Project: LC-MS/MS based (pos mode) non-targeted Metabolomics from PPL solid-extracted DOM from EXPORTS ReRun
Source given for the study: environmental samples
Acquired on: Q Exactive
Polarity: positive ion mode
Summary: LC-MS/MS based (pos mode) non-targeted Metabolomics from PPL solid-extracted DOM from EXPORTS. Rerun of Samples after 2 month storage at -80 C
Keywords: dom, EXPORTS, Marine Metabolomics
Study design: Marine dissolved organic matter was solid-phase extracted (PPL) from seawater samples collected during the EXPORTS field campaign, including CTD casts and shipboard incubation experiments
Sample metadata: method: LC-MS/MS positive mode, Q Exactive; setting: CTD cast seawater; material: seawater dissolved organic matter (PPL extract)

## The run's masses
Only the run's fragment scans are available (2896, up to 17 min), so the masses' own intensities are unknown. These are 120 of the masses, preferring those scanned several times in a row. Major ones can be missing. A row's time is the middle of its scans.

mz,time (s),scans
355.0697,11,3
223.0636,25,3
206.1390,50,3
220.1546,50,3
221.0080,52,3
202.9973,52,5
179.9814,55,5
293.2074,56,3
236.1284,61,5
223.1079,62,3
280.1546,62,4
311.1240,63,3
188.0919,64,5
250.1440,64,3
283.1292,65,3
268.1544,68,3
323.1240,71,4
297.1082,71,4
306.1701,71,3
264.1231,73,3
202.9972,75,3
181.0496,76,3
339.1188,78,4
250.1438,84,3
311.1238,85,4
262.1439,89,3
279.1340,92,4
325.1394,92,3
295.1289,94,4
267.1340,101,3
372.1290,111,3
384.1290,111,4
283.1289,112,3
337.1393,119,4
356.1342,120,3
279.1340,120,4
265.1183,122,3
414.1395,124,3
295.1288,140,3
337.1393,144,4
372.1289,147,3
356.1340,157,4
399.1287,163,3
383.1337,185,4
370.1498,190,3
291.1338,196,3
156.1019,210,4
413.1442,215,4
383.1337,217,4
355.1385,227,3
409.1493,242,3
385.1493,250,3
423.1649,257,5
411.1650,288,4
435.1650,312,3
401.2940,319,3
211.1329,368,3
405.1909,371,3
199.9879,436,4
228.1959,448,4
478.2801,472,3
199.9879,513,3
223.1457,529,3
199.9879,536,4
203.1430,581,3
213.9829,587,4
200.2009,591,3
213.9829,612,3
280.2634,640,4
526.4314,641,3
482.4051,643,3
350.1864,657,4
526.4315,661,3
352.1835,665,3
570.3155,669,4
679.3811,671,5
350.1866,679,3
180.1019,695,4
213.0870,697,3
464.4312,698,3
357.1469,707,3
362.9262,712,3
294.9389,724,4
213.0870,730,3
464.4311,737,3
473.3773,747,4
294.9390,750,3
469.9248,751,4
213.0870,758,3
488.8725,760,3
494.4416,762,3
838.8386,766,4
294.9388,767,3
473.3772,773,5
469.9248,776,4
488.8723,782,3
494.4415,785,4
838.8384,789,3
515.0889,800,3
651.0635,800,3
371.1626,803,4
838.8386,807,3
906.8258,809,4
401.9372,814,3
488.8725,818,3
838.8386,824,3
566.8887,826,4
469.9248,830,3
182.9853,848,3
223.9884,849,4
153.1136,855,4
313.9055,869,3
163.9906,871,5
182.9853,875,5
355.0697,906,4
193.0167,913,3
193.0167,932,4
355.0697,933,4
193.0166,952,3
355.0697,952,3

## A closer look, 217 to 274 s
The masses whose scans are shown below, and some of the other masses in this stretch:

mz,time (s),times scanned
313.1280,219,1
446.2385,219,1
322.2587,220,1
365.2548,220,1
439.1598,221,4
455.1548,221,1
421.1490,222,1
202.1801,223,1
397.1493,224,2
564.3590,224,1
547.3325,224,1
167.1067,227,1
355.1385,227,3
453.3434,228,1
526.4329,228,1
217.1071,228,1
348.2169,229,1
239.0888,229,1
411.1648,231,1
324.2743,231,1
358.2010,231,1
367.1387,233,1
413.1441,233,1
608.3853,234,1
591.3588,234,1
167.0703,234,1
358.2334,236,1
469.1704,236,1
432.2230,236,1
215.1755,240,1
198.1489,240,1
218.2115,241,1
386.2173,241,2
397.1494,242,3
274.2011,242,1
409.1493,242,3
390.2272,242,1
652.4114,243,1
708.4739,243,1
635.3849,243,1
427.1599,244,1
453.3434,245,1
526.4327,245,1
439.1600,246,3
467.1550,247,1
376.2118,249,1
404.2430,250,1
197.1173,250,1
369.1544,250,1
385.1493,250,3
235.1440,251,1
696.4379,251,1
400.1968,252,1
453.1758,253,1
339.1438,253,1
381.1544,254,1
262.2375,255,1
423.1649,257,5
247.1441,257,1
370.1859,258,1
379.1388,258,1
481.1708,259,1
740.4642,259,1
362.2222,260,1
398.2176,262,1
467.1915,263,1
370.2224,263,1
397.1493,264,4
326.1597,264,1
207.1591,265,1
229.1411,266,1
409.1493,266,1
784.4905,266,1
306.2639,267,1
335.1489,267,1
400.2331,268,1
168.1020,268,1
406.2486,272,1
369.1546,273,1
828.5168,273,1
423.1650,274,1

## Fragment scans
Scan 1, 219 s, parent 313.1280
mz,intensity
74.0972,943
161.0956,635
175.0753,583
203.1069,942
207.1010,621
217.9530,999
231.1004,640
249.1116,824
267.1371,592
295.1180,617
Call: Composition C15H21O7+; not identified further. Another ion of the same compound would help confirm this. Estimated probability 0.92.
Assigned peaks:
- 175.0753: C11H11O2+
- 203.1069: C13H15O2+
- 295.1180: C15H19O6+

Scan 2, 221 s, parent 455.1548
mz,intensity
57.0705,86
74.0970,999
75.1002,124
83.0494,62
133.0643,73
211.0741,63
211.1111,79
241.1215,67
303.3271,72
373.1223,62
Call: Small ions: 83.0494 C5H7O+, 74.0970 C4H12N+.

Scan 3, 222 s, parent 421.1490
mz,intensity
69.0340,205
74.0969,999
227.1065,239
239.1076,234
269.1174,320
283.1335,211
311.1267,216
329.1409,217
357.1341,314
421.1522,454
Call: Ion C21H25O9+, likely [M+H]+ of C21H24O9; structure open. Estimated probability 0.74.
Assigned peaks:
- 69.0340: C4H5O+
- 227.1065: C15H15O2+
- 239.1076: C16H15O2+
- 269.1174: C17H17O3+
- 283.1335: C18H19O3+
- 357.1341: C20H21O6+
- 421.1522: C21H25O9+ (precursor)

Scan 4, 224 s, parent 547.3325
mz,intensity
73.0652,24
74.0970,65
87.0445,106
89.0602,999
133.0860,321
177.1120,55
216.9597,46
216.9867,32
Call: Likely dodecaethylene glycol, OCCOCCOCCOCCOCCOCCOCCOCCOCCOCCOCCOCCO (C24H50O13, [M+H]+). Estimated probability 0.83. Class: Organooxygen compounds.
Assigned peaks:
- 87.0445: C4H7O2+
- 89.0602: C4H9O2+ (*CCOCCO)
- 133.0860: C6H13O3+ (*CCOCCOCCO)
- 177.1120: C8H17O4+ (*CCOCCOCCOCCO)
Structure candidates for C24H50O13 [M+H]+, most likely first:
- dodecaethylene glycol, OCCOCCOCCOCCOCCOCCOCCOCCOCCOCCOCCOCCO (83%)
- something else (17%)

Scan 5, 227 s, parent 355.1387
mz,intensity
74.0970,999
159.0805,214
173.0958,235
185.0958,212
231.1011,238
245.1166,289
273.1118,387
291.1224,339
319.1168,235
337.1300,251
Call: Ion C17H23O8+, likely [M+H]+ of C17H22O8; structure open. Estimated probability 0.94.
Assigned peaks:
- 159.0805: C11H11O+
- 173.0958: C12H13O+
- 185.0958: C13H13O+
- 337.1300: C17H21O7+

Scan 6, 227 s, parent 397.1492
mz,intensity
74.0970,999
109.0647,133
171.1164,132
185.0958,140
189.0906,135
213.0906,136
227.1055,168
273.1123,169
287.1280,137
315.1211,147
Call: Ion C19H25O9+, likely [M+H]+ of C19H24O9; structure open.

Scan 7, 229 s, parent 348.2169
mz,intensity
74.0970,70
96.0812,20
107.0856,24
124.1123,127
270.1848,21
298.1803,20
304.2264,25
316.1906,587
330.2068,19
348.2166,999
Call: Ion C20H30NO4+, likely [M+H]+ of C20H29NO4; structure open. Estimated probability 0.86.
Assigned peaks:
- 74.0970: C4H12N+
- 107.0856: C8H11+
- 124.1123: C8H14N+
- 316.1906: C19H26NO3+
- 348.2166: C20H30NO4+ (precursor)

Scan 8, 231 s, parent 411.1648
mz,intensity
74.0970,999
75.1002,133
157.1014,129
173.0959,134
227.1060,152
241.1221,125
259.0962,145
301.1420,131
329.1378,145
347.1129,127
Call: Ion C20H27O9+, likely [M+H]+ of C20H26O9; structure open.

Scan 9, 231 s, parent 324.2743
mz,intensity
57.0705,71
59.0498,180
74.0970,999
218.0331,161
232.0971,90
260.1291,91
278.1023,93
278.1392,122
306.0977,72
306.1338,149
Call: Ion formula probably C16H38NO5+. Estimated probability 0.57.
Assigned peaks:
- 57.0705: C4H9+
- 59.0498: C3H7O+

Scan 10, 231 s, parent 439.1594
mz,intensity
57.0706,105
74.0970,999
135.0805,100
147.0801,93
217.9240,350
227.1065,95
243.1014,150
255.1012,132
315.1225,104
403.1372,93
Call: Ion formula probably C21H27O10+. A better scan would help confirm this. Much of the strong signal is not assigned to this ion.

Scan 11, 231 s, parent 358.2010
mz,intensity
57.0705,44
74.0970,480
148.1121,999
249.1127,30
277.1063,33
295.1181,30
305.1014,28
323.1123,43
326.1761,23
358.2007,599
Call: Ion formula probably C21H28NO4+. Estimated probability 0.87.
Assigned peaks:
- 57.0705: C4H9+
- 74.0970: C4H12N+
- 148.1121: C10H14N+
- 358.2007: C21H28NO4+ (precursor)

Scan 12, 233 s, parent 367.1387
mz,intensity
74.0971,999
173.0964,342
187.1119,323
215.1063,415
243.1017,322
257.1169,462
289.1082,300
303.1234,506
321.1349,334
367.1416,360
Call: Ion C18H23O8+, likely [M+H]+ of C18H22O8; structure open. Estimated probability 0.93.
Assigned peaks:
- 173.0964: C12H13O+
- 187.1119: C13H15O+
- 215.1063: C14H15O2+
- 243.1017: C15H15O3+
- 289.1082: C16H17O5+
- 303.1234: C17H19O5+
- 321.1349: C17H21O6+
- 367.1416: C18H23O8+ (precursor)

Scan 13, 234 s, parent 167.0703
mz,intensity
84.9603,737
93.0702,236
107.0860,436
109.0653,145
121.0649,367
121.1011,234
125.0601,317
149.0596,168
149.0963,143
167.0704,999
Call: Composition C9H11O3+; not identified further. Estimated probability 1.00.
Assigned peaks:
- 93.0702: C7H9+
- 109.0653: C7H9O+
- 121.0649: C8H9O+
- 125.0601: C7H9O2+
- 149.0596: C9H9O2+
- 167.0704: C9H11O3+ (precursor)

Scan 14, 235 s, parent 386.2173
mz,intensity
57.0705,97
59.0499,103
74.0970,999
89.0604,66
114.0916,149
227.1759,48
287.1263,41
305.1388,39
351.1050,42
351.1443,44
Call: Ion formula probably C19H32NO7+. Another ion of the same compound would help confirm this. Estimated probability 0.77.
Assigned peaks:
- 57.0705: C4H9+
- 59.0499: C3H7O+
- 74.0970: C4H12N+
- 89.0604: C4H9O2+
- 114.0916: C6H12NO+

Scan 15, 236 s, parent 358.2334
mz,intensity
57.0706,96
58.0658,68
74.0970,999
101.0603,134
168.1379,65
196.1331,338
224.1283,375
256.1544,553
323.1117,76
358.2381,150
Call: Ion formula probably C17H32N3O5+. Another ion of the same compound would help confirm this. Estimated probability 0.74.
Assigned peaks:
- 57.0706: C4H9+
- 58.0658: C3H8N+
- 74.0970: C4H12N+
- 101.0603: C5H9O2+
- 168.1379: C10H18NO+
- 196.1331: C11H18NO2+
- 224.1283: C12H18NO3+
- 256.1544: C13H22NO4+
- 358.2381: C17H32N3O5+ (precursor)

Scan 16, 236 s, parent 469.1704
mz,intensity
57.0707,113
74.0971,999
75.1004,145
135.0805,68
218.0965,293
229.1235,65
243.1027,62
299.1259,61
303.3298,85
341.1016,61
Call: Small ions: 135.0805 C9H11O+, 74.0971 C4H12N+.

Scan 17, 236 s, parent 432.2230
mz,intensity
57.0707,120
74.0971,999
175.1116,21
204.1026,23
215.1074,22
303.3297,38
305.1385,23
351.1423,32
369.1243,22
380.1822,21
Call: Tentative formulas, best first: C20H34NO9+, score 0.69. Small ions: 74.0971 C4H12N+.

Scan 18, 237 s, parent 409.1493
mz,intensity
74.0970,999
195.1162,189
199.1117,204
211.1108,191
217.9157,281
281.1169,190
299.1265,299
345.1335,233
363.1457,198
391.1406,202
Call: Precursor loses H2O to 391.1406, CH2O2 to 363.1457, CH2O2 + H2O to 345.1335. Small ions: 74.0970 C4H12N+.

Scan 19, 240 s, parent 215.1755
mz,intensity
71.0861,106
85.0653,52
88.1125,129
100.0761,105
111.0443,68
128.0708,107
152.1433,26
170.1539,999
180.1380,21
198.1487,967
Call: Tentatively N'-pentylhexanediamide, CCCCCNC(=O)CCCCC(N)=O (C11H22N2O2, [M+H]+). Estimated probability 0.51. Class: Fatty Acyls.
Assigned peaks:
- 71.0861: C5H11+
- 85.0653: C5H9O+
- 88.1125: C5H14N+
- 100.0761: C5H10NO+
- 111.0443: C6H7O2+
- 128.0708: C6H10NO2+
- 170.1539: C10H20NO+
- 198.1487: C11H20NO2+
Structure candidates for C11H22N2O2 [M+H]+, most likely first:
- N'-pentylhexanediamide, CCCCCNC(=O)CCCCC(N)=O (51%)
- N'-(3-methylbutyl)hexanediamide, CC(C)CCNC(=O)CCCCC(N)=O (9%)
- something else (40%)

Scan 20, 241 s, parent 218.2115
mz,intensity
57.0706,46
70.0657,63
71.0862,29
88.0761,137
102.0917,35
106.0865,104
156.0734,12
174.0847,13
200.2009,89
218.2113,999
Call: Tentatively 2-[2-hydroxyethyl(octyl)amino]ethanol, CCCCCCCCN(CCO)CCO (C12H27NO2, [M+H]+). Estimated probability 0.59.
Assigned peaks:
- 57.0706: C4H9+
- 70.0657: C4H8N+
- 71.0862: C5H11+
- 88.0761: C4H10NO+
- 102.0917: C5H12NO+
- 106.0865: C4H12NO2+
- 200.2009: C12H26NO+
- 218.2113: C12H28NO2+ (precursor)
Structure candidates, most likely first:
- 2-[2-hydroxyethyl(octyl)amino]ethanol, CCCCCCCCN(CCO)CCO as [M+H]+ (59%)
- Dodecanoic acid, CCCCCCCCCCCC(=O)O as [M+NH4]+ (7%)
- something else (34%)

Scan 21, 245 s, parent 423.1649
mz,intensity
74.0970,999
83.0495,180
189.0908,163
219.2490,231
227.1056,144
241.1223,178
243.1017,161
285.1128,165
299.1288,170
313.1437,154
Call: Ion formula probably C21H27O9+. Estimated probability 0.60.
Assigned peaks:
- 83.0495: C5H7O+
- 189.0908: C12H13O2+
- 241.1223: C16H17O2+
- 243.1017: C15H15O3+
- 285.1128: C17H17O4+
- 299.1288: C18H19O4+
- 313.1437: C19H21O4+
Structure candidates for C21H26O9 [M+H]+, most likely first:
- Piptocarphin a, C=C(C)C(=O)OC1CC(C)(O)C2(O)CCC(C)(C=C3OC(=O)C(COC(C)=O)=C31)O2 (14%)
- something else (86%)

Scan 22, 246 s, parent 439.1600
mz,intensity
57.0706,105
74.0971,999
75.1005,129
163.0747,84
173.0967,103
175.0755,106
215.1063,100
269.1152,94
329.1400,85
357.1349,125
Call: Ion formula probably C21H27O10+. Much of the strong signal is not assigned to this ion.

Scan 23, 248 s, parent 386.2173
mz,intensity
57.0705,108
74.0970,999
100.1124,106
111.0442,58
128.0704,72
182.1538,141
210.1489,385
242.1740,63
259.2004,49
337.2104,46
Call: Tentative formulas, best first: C19H32NO7+, score 0.73. Assuming C19H32NO7+: assigned ions: 210.1489 C12H20NO2+, 182.1538 C11H20NO+, 111.0442 C6H7O2+, 57.0705 C4H9+.

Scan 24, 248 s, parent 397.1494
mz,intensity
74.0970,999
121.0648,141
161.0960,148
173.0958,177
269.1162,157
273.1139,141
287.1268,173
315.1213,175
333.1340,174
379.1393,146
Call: Ion C19H25O9+, likely [M+H]+ of C19H24O9; structure open. Estimated probability 0.90.
Assigned peaks:
- 121.0648: C8H9O+
- 161.0960: C11H13O+
- 173.0958: C12H13O+
- 273.1139: C16H17O4+
- 333.1340: C18H21O6+
- 379.1393: C19H23O8+

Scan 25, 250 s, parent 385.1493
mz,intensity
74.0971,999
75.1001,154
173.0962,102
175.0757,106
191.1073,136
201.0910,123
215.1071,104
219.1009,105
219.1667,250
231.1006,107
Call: Ion formula probably C18H25O9+. Much of the strong signal is not assigned to this ion.

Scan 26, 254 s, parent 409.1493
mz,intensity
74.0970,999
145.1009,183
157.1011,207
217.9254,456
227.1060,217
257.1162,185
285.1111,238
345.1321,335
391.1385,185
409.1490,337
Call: Ion C20H25O9+, likely [M+H]+ of C20H24O9; structure open.

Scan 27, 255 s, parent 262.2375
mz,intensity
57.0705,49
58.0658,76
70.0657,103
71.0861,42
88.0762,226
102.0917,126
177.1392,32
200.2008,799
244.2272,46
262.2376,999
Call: Likely 2-[2-(2-hydroxyethoxy)ethyl-octylamino]ethanol, CCCCCCCCN(CCO)CCOCCO (C14H31NO3, [M+H]+). Estimated probability 0.70. Class: Organonitrogen compounds.
Assigned peaks:
- 57.0705: C4H9+ (*CCCC)
- 58.0658: C3H8N+
- 70.0657: C4H8N+
- 71.0861: C5H11+ (*CCCCC)
- 88.0762: C4H10NO+
- 102.0917: C5H12NO+
- 200.2008: C12H26NO+ (*CCN(CCO)CCCCCCCC)
- 244.2272: C14H30NO2+
- 262.2376: C14H32NO3+ (precursor)
Structure candidates for C14H31NO3 [M+H]+, most likely first:
- 2-[2-(2-hydroxyethoxy)ethyl-octylamino]ethanol, CCCCCCCCN(CCO)CCOCCO (70%)
- something else (30%)

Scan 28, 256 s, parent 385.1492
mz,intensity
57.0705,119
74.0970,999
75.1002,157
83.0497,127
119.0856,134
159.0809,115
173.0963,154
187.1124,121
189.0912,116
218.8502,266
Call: Composition C18H25O9+; not identified further. A better scan would help confirm this.

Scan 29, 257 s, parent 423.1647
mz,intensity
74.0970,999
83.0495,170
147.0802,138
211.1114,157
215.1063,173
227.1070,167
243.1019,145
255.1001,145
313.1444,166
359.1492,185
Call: Composition C21H27O9+; not identified further. A better scan would help confirm this.

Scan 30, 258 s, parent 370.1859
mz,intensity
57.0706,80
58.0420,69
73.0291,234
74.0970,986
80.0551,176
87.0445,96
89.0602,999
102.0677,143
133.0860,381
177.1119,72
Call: Ion formula probably C18H28NO7+. Estimated probability 0.81.
Assigned peaks:
- 57.0706: C4H9+
- 73.0291: C3H5O2+
- 74.0970: C4H12N+
- 87.0445: C4H7O2+
- 89.0602: C4H9O2+
- 133.0860: C6H13O3+
- 177.1119: C8H17O4+

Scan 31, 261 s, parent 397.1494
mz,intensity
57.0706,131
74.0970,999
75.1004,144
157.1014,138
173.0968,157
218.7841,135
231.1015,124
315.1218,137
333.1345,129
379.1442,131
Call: Ion C19H25O9+, likely [M+H]+ of C19H24O9; structure open. Estimated probability 0.92.
Assigned peaks:
- 57.0706: C4H9+
- 157.1014: C12H13+
- 173.0968: C12H13O+
- 231.1015: C14H15O3+
- 333.1345: C18H21O6+

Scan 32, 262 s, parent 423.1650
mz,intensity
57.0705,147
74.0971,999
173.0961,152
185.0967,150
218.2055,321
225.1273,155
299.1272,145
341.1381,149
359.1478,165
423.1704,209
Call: Ion formula probably C21H27O9+. Estimated probability 0.65.
Assigned peaks:
- 57.0705: C4H9+
- 173.0961: C12H13O+
- 185.0967: C13H13O+
- 225.1273: C16H17O+
- 423.1704: C21H27O9+ (precursor)

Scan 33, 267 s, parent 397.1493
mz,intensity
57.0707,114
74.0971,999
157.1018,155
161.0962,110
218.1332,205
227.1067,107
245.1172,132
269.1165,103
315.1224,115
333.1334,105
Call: Ion C19H25O9+, likely [M+H]+ of C19H24O9; structure open. Much of the strong signal is not assigned to this ion.

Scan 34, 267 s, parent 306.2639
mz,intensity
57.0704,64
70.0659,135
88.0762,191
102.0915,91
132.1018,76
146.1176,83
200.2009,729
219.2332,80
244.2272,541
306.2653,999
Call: Tentatively 2-[2-[2-(2-hydroxyethoxy)ethyl-octylamino]ethoxy]ethanol, CCCCCCCCN(CCOCCO)CCOCCO (C16H35NO4, [M+H]+). Estimated probability 0.56.
Assigned peaks:
- 57.0704: C4H9+
- 70.0659: C4H8N+
- 88.0762: C4H10NO+
- 102.0915: C5H12NO+
- 132.1018: C6H14NO2+
- 146.1176: C7H16NO2+
- 200.2009: C12H26NO+
- 244.2272: C14H30NO2+
- 306.2653: C16H36NO4+ (precursor)
Structure candidates for C16H35NO4 [M+H]+, most likely first:
- 2-[2-[2-(2-hydroxyethoxy)ethyl-octylamino]ethoxy]ethanol, CCCCCCCCN(CCOCCO)CCOCCO (56%)
- something else (44%)

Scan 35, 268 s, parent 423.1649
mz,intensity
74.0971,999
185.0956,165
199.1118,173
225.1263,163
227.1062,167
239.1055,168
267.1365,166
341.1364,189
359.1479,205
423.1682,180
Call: Composition C21H27O9+; not identified further. A better scan would help confirm this.

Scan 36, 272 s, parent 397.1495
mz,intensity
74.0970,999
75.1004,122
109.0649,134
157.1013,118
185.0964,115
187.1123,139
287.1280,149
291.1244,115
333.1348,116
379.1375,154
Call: Ion C19H25O9+, likely [M+H]+ of C19H24O9; structure open.

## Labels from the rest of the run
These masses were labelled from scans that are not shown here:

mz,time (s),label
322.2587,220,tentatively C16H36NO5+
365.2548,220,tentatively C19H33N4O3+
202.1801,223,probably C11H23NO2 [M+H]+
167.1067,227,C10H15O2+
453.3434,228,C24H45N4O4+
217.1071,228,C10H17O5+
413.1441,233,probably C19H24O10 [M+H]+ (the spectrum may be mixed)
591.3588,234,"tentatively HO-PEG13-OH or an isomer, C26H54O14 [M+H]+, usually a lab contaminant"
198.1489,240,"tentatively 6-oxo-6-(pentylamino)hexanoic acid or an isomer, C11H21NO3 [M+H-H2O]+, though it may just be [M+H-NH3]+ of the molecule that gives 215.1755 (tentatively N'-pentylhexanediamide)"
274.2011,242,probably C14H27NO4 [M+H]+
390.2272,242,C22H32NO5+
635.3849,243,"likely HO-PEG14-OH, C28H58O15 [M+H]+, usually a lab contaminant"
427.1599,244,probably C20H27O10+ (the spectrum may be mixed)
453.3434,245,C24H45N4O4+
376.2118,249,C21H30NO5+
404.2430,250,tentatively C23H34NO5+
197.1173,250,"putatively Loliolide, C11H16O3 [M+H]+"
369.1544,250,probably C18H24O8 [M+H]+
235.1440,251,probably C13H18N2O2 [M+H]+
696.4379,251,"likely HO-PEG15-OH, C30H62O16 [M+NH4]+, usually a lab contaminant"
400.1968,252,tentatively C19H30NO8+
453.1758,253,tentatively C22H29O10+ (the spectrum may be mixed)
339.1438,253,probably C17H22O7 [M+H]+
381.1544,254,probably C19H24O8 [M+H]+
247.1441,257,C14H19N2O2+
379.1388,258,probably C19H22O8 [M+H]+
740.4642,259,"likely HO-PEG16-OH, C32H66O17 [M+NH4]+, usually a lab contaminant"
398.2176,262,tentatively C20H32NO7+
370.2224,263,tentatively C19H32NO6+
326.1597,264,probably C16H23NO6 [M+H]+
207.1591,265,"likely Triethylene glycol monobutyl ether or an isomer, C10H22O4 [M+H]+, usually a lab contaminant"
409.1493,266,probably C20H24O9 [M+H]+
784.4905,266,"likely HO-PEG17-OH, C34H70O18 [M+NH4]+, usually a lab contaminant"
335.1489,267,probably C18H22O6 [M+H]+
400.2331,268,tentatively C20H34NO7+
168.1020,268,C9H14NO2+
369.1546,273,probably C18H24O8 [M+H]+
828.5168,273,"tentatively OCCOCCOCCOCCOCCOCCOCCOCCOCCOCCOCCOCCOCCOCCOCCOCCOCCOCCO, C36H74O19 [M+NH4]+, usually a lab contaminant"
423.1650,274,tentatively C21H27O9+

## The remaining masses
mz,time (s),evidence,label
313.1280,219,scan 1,probably C15H21O7+
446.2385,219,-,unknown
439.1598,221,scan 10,tentatively C21H27O10+ (the spectrum may be mixed)
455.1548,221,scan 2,unknown
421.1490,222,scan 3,probably C21H24O9 [M+H]+
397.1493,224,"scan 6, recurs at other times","probably C19H24O9 [M+H]+ (perhaps background, or a peak's tail)"
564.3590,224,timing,"probably [M+NH4]+ of the molecule that gives 547.3325 (likely dodecaethylene glycol), usually a lab contaminant"
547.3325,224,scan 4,"likely dodecaethylene glycol, C24H50O13 [M+H]+, usually a lab contaminant"
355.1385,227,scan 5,probably C17H22O8 [M+H]+
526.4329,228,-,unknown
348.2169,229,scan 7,probably C20H29NO4 [M+H]+
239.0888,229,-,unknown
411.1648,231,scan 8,probably C20H26O9 [M+H]+
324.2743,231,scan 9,tentatively C16H38NO5+
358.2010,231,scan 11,tentatively C21H28NO4+
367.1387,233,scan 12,probably C18H22O8 [M+H]+
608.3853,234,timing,"probably [M+NH4]+ of the molecule that gives 591.3588 (tentatively HO-PEG13-OH or an isomer), usually a lab contaminant"
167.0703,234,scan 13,C9H11O3+
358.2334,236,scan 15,tentatively C17H32N3O5+
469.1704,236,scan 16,unknown
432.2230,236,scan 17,unknown
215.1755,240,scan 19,"tentatively N'-pentylhexanediamide, C11H22N2O2 [M+H]+"
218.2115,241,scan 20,"tentatively 2-[2-hydroxyethyl(octyl)amino]ethanol, C12H27NO2 [M+H]+, usually a lab contaminant"
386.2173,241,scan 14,tentatively C19H32NO7+
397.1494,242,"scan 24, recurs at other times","probably C19H24O9 [M+H]+ (perhaps background, or a peak's tail)"
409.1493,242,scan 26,probably C20H24O9 [M+H]+
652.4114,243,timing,"probably [M+NH4]+ of the molecule that gives 635.3849 (likely HO-PEG14-OH), usually a lab contaminant"
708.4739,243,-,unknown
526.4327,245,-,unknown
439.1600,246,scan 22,tentatively C21H27O10+ (the spectrum may be mixed)
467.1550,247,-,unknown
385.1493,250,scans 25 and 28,tentatively C18H25O9+ (the spectrum may be mixed)
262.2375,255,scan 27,"likely 2-[2-(2-hydroxyethoxy)ethyl-octylamino]ethanol, C14H31NO3 [M+H]+, usually a lab contaminant"
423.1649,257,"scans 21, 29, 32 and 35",tentatively C21H27O9+
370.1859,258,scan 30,tentatively C18H28NO7+
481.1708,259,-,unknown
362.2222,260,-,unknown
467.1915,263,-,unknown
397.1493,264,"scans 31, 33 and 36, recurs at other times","probably C19H24O9 [M+H]+ (perhaps background, or a peak's tail)"
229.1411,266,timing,"probably [M+Na]+ of the molecule that gives 207.1591 (likely Triethylene glycol monobutyl ether or an isomer), usually a lab contaminant"
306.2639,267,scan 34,"tentatively 2-[2-[2-(2-hydroxyethoxy)ethyl-octylamino]ethoxy]ethanol, C16H35NO4 [M+H]+, usually a lab contaminant"
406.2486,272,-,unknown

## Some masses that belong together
- At 224 s, 2 masses probably come from one molecule, likely dodecaethylene glycol (C24H50O13), usually a lab contaminant: 547.3325 [M+H]+ and 564.3590 [M+NH4]+.
- At 234 s, 2 masses probably come from one molecule, tentatively HO-PEG13-OH or an isomer (C26H54O14), usually a lab contaminant: 591.3588 [M+H]+ and 608.3853 [M+NH4]+.
- At 243 s, 2 masses probably come from one molecule, likely HO-PEG14-OH (C28H58O15), usually a lab contaminant: 635.3849 [M+H]+ and 652.4114 [M+NH4]+.
- At 265 s, 2 masses probably come from one molecule, likely Triethylene glycol monobutyl ether or an isomer (C10H22O4), usually a lab contaminant: 207.1591 [M+H]+ and 229.1411 [M+Na]+.